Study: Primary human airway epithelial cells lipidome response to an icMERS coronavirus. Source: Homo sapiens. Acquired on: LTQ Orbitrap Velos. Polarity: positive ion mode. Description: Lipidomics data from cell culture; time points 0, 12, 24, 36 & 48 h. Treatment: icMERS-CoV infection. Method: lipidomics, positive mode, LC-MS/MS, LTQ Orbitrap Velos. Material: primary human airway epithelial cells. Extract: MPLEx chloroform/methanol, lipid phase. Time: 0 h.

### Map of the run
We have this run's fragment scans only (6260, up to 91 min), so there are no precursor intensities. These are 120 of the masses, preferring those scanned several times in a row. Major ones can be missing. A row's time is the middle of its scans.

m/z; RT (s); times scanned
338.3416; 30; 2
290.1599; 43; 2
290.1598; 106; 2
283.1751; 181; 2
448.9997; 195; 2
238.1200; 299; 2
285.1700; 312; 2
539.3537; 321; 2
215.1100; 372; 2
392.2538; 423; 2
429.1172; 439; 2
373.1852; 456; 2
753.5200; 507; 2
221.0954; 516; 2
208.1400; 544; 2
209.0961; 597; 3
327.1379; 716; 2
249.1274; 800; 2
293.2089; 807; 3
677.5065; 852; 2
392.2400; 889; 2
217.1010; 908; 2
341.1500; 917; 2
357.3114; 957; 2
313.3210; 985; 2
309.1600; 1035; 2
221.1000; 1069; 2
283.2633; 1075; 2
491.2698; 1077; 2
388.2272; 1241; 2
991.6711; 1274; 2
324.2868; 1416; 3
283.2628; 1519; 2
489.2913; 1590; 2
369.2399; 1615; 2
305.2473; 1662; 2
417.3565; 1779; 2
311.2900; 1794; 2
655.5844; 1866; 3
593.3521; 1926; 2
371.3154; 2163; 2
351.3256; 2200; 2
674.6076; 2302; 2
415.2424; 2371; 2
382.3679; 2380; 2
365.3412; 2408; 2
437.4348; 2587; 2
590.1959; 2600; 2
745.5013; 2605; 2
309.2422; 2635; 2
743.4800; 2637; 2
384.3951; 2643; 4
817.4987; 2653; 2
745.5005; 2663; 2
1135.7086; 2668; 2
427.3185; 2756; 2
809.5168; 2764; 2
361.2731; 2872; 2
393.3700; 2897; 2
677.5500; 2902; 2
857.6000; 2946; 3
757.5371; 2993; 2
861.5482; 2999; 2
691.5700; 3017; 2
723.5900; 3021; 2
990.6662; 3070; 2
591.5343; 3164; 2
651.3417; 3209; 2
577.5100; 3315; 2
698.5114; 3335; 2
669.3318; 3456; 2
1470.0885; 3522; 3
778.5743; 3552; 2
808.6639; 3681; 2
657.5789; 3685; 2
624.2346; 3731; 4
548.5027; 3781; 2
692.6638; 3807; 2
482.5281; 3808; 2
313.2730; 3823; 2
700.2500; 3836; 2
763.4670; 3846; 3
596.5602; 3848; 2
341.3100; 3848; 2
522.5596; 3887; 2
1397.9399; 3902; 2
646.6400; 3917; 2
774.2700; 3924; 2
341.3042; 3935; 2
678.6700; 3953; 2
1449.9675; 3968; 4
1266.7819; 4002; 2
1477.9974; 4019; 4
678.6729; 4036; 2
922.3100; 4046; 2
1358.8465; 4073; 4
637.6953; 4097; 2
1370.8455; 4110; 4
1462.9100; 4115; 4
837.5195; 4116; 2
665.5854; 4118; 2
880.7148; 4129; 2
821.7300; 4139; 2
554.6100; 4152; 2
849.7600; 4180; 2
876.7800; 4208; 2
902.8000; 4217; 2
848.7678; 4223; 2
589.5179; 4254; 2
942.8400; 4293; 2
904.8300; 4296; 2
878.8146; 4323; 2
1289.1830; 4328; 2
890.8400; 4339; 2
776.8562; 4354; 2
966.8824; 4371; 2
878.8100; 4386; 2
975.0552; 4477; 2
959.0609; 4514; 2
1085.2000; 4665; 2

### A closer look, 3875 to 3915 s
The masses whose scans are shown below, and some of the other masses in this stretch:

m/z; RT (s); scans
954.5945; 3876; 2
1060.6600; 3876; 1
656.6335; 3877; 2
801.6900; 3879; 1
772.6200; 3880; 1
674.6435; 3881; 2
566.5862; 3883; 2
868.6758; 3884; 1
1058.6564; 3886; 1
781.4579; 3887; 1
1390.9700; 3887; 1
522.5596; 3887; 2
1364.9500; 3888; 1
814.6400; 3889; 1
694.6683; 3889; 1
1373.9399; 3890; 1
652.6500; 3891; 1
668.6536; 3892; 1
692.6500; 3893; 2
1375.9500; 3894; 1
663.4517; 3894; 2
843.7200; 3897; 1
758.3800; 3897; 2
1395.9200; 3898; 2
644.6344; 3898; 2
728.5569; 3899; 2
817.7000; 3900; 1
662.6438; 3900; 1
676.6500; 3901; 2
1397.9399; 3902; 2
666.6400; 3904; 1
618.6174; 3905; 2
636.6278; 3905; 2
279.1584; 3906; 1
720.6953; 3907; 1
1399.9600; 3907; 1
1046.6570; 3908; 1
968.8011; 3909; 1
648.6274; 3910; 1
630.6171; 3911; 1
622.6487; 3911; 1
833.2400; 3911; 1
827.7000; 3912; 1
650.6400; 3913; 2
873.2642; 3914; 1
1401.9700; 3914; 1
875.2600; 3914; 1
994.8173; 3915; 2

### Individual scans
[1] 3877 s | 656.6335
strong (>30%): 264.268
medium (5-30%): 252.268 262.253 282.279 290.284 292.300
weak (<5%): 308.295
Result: Best ion formula, uncertain: C44H82NO2+.
Fragment ions:
  252.268: C17H34N+
  262.253: C18H32N+
  264.268: C18H34N+
  282.279: C18H36NO+
  290.284: C20H36N+
  292.300: C20H38N+
  308.295: C20H38NO+

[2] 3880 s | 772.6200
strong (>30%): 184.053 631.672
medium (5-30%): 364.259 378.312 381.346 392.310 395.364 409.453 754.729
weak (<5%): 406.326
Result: Best ion formula, uncertain: C44H87NO7P+.

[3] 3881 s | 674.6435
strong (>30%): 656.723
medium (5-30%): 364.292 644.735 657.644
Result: The ion is C44H84NO3+. This scan alone may not settle the call. Much of the strong signal is not assigned to this ion.

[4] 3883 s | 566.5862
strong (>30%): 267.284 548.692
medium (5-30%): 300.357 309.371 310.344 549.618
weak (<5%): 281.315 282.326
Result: The ion is C37H76NO2+. This scan alone may not settle the call. Much of the strong signal is not assigned to this ion.

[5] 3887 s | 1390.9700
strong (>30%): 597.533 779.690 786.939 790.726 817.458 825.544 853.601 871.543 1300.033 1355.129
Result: Best ion formula, uncertain: C75H142NO17P2+. This ion alone may not settle the call.

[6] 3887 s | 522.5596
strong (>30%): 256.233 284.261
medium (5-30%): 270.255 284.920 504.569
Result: Best ion formula, uncertain: C35H72NO+. This scan alone may not settle the call.

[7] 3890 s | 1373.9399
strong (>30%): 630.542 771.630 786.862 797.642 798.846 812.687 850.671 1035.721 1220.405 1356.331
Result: Best ion formula, uncertain: C75H139O17P2+. This ion alone may not settle the call. Much of the strong signal is not assigned to this ion.

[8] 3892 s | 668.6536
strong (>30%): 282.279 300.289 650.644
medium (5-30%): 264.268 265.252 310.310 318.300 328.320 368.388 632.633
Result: Likely the lipid Cer 42:0;O3 (C42H85NO4, [M+H]+).
Fragment ions:
  264.268: C18H34N+
  265.252: C18H33O+
  282.279: C18H36NO+
  300.289: C18H38NO2+
  310.310: C20H40NO+
  318.300: C18H40NO3+
  328.320: C20H42NO2+
  368.388: C24H50NO+
  632.633: C42H82NO2+ (2 H2O lost)
  650.644: C42H84NO3+ (H2O lost)

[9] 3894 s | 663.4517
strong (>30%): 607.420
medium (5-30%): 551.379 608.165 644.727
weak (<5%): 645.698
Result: The ion is C42H64O4P+. This scan alone may not settle the call. Much of the strong signal is not assigned to this ion.

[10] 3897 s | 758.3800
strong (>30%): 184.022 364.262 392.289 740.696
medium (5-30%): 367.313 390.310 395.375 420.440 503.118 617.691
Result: Best ion formula, uncertain: C38H56N5O9S+.
Fragment ions:
  367.313: C22H43N2S+
  390.310: C23H40N3O2+
  395.375: C23H47N4O+
Candidates for C38H55N5O9S [M+H]+, with the chance of each:
  Vaniprevir, CCC1CC1(NC(=O)C1CC2CN1C(=O)C(C(C)(C)C)N=C(O)OCC(C)(C)CCCCc1cccc3c1CN(C3)C(=O)O2)C(=O)NS(=O)(=O)C1CC1 (0.47)
  not listed (0.53)

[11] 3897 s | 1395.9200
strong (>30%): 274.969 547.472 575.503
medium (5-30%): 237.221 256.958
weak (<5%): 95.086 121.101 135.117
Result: Likely formula C75H138O17P2 ([M+Na]+, ion C75H138NaO17P2+). Class: Glycerophospholipids.
Fragment ions:
  95.086: C7H11+
  121.101: C9H13+
  135.117: C10H15+
  237.221: C16H29O+
  256.958: C3H8NaO8P2+
  274.969: C3H10NaO9P2+

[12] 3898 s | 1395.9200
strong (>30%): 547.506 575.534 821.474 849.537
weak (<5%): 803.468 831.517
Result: Best ion formula, uncertain: C75H138NaO17P2+. This scan alone may not settle the call. Much of the strong signal is not assigned to this ion.

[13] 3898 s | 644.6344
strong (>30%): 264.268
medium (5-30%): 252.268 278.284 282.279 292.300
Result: The ion is C43H82NO2+. Class: Sphingolipids.
Fragment ions:
  252.268: C17H34N+
  264.268: C18H34N+
  278.284: C19H36N+
  282.279: C18H36NO+
  292.300: C20H38N+

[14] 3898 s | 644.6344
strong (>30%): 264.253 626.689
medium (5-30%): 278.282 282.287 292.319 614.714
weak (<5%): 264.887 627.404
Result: The ion is C43H82NO2+. This scan alone may not settle the call. Much of the strong signal is not assigned to this ion.

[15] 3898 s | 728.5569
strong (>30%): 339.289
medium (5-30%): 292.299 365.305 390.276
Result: Likely formula C41H78NO7P ([M+H]+, ion C41H79NO7P+). Class: Glycerophospholipids.
Fragment ions:
  292.299: C20H38N+
  339.289: C21H39O3+
  365.305: C23H41O3+

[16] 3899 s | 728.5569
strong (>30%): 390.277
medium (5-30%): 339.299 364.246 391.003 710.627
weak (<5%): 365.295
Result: A weak lead: PE 36:1, C41H80NO8P, [M+H-H2O]+.
Fragment ions:
  364.246: C21H34NO4+

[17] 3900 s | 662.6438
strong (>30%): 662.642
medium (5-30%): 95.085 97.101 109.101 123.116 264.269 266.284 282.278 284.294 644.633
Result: Level 3: Cer 18:1;O2/25:1 | C43H83NO3 | [M+H]+.
Fragment ions:
  95.085: C7H11+
  97.101: C7H13+
  109.101: C8H13+
  123.116: C9H15+
  264.269: C18H34N+
  266.284: C18H36N+
  282.278: C18H36NO+
  284.294: C18H38NO+
  644.633: C43H82NO2+ (H2O lost)
  662.642: precursor

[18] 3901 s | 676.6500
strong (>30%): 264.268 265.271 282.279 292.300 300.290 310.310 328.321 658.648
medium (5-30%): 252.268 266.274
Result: Likely the lipid Cer 44:3;O2 (C44H83NO3, [M+H]+). What was isolated is the M+2 isotope of that ion.

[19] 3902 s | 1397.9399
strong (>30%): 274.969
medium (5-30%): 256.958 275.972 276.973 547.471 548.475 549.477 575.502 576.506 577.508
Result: Best ion formula, uncertain: C75H138NaO17P2+. What was isolated is the M+2 isotope of that ion.

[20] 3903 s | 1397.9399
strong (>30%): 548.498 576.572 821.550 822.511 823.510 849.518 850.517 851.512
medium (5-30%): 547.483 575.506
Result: Best ion formula, uncertain: C75H138NaO17P2+. What was isolated is the M+2 isotope of that ion.

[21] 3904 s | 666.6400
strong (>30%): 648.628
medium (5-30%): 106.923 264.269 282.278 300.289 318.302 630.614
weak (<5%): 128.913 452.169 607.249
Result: Likely formula C42H83NO4 ([M+H]+, ion C42H84NO4+). Class: Sphingolipids. This scan alone may not settle the call.
Fragment ions:
  264.269: C18H34N+
  282.278: C18H36NO+
  300.289: C18H38NO2+
  630.614: C42H80NO2+ (2 H2O lost)
  648.628: C42H82NO3+ (H2O lost)

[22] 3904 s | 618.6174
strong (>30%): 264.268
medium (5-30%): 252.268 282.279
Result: The ion is C41H80NO2+. Class: Sphingolipids.
Fragment ions:
  252.268: C17H34N+
  264.268: C18H34N+
  282.279: C18H36NO+

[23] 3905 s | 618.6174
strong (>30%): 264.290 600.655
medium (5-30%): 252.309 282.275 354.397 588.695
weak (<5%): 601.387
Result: The ion is C41H80NO2+. This scan alone may not settle the call. Much of the strong signal is not assigned to this ion.

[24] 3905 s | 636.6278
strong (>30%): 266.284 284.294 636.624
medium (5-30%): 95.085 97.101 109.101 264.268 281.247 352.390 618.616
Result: Likely formula C41H81NO3 ([M+H]+, ion C41H82NO3+). Class: Sphingolipids.
Fragment ions:
  95.085: C7H11+
  97.101: C7H13+
  109.101: C8H13+
  264.268: C18H34N+
  266.284: C18H36N+
  281.247: C18H33O2+
  284.294: C18H38NO+
  618.616: C41H80NO2+ (H2O lost)
  636.624: precursor

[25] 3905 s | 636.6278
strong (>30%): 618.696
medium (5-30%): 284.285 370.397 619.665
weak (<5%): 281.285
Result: Best ion formula, uncertain: C41H82NO3+.

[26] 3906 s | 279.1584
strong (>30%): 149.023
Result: Likely formula C16H22O4 ([M+H]+, ion C16H23O4+). Class: Benzene and substituted derivatives. This scan alone may not settle the call.
Fragment ions:
  149.023: C8H5O3+ (C8H18O lost)
Candidates for C16H22O4 [M+H]+, with the chance of each:
  Dibutyl phthalate, CCCCOC(=O)c1ccccc1C(=O)OCCCC (0.24)
  Diisobutyl phthalate, CC(C)COC(=O)c1ccccc1C(=O)OCC(C)C (0.05)
  Octyl hydrogen phthalate, CCCCCCCCOC(=O)c1ccccc1C(=O)O (0.04)
  not listed (0.67)

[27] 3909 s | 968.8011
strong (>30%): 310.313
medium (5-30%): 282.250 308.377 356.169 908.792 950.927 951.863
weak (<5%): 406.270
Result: Best ion formula, uncertain: C57H111NO8P+.

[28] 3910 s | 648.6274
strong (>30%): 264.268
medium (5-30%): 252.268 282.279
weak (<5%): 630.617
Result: ceramide; Cer 18:1;O2/24:1; C42H81NO3; [M+H]+. Double-bond positions are not determined.
Fragment ions:
  252.268: C17H34N+
  264.268: C18H34N+
  282.279: C18H36NO+
  630.617: C42H80NO2+ (H2O lost)

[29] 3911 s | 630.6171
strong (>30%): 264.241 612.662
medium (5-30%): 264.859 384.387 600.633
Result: Best ion formula, uncertain: C42H80NO2+. This scan alone may not settle the call. Much of the strong signal is not assigned to this ion.

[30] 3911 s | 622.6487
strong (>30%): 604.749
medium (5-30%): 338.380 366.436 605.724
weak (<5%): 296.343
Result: Best ion formula, uncertain: C41H84NO2+. This scan alone may not settle the call.

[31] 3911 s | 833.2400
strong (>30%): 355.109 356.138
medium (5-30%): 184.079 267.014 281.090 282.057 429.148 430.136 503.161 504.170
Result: Reads as siloxane background ion. This scan alone may not settle the call.

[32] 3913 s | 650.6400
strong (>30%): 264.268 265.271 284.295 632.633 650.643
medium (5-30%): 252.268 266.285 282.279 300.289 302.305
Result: ceramide; Cer 18:1;O2/24:0; C42H83NO3; [M+H]+.
Fragment ions:
  252.268: C17H34N+
  264.268: C18H34N+
  266.285: C18H36N+
  282.279: C18H36NO+
  284.295: C18H38NO+
  300.289: C18H38NO2+
  302.305: C18H40NO2+
  632.633: C42H82NO2+ (H2O lost)
  650.643: precursor

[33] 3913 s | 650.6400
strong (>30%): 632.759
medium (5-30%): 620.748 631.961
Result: The ion is C42H84NO3+. This scan alone may not settle the call. Much of the strong signal is not assigned to this ion.

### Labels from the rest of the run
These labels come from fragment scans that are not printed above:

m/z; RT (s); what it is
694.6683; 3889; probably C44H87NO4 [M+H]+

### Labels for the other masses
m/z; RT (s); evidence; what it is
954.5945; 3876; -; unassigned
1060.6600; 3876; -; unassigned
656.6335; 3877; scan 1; tentatively C44H82NO2+
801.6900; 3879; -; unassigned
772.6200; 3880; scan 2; tentatively C44H87NO7P+
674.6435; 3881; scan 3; probably C44H84NO3+ (the spectrum may be mixed)
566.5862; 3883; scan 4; probably C37H76NO2+ (the spectrum may be mixed)
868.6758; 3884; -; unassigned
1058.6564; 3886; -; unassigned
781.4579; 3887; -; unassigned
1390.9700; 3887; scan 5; tentatively C75H142NO17P2+
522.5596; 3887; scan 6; tentatively C35H72NO+
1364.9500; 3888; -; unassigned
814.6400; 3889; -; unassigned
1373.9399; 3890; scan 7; tentatively C75H139O17P2+ (the spectrum may be mixed)
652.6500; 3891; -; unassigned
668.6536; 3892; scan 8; likely Cer 42:0;O3, C42H85NO4 [M+H]+
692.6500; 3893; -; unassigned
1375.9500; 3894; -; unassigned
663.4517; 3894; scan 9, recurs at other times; probably C42H64O4P+ (the spectrum may be mixed) (perhaps background, or a peak's tail)
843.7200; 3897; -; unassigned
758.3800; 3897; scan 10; tentatively C38H56N5O9S+
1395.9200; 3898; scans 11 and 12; probably C75H138O17P2 [M+Na]+
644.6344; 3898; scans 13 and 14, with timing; probably [M+H-H2O]+ of the molecule that gives 662.6438 (Cer 18:1;O2/25:1)
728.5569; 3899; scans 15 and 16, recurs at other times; tentatively PE 36:1, C41H80NO8P [M+H-H2O]+ (perhaps background, or a peak's tail)
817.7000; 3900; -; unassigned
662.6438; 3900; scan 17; Cer 18:1;O2/25:1, C43H83NO3 [M+H]+
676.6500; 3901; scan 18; perhaps an isotope peak of C44H84NO3+
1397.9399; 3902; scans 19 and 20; perhaps an isotope peak of C75H138NaO17P2+
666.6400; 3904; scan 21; probably C42H83NO4 [M+H]+
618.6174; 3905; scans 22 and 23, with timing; probably [M+H-H2O]+ of the molecule that gives 636.6278 (C41H81NO3)
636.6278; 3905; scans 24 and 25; probably C41H81NO3 [M+H]+
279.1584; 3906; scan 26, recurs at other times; probably C16H22O4 [M+H]+ (perhaps background, or a peak's tail)
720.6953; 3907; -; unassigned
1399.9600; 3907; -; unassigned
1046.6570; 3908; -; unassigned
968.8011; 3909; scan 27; tentatively C57H111NO8P+
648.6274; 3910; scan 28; Cer 18:1;O2/24:1, C42H81NO3 [M+H]+
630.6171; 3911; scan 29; tentatively C42H80NO2+ (the spectrum may be mixed)
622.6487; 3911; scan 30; tentatively C41H84NO2+
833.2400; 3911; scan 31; probably a siloxane background ion
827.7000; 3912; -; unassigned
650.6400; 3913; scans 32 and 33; Cer 18:1;O2/24:0, C42H83NO3 [M+H]+
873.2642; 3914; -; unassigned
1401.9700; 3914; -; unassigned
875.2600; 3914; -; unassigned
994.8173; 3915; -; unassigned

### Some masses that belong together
- At 3900 s, 2 masses probably come from one molecule, Cer 18:1;O2/25:1 (C43H83NO3): 662.6438 [M+H]+ and 644.6344 [M+H-H2O]+.
- At 3905 s, 2 masses probably come from one molecule, C41H81NO3: 636.6278 [M+H]+ and 618.6174 [M+H-H2O]+.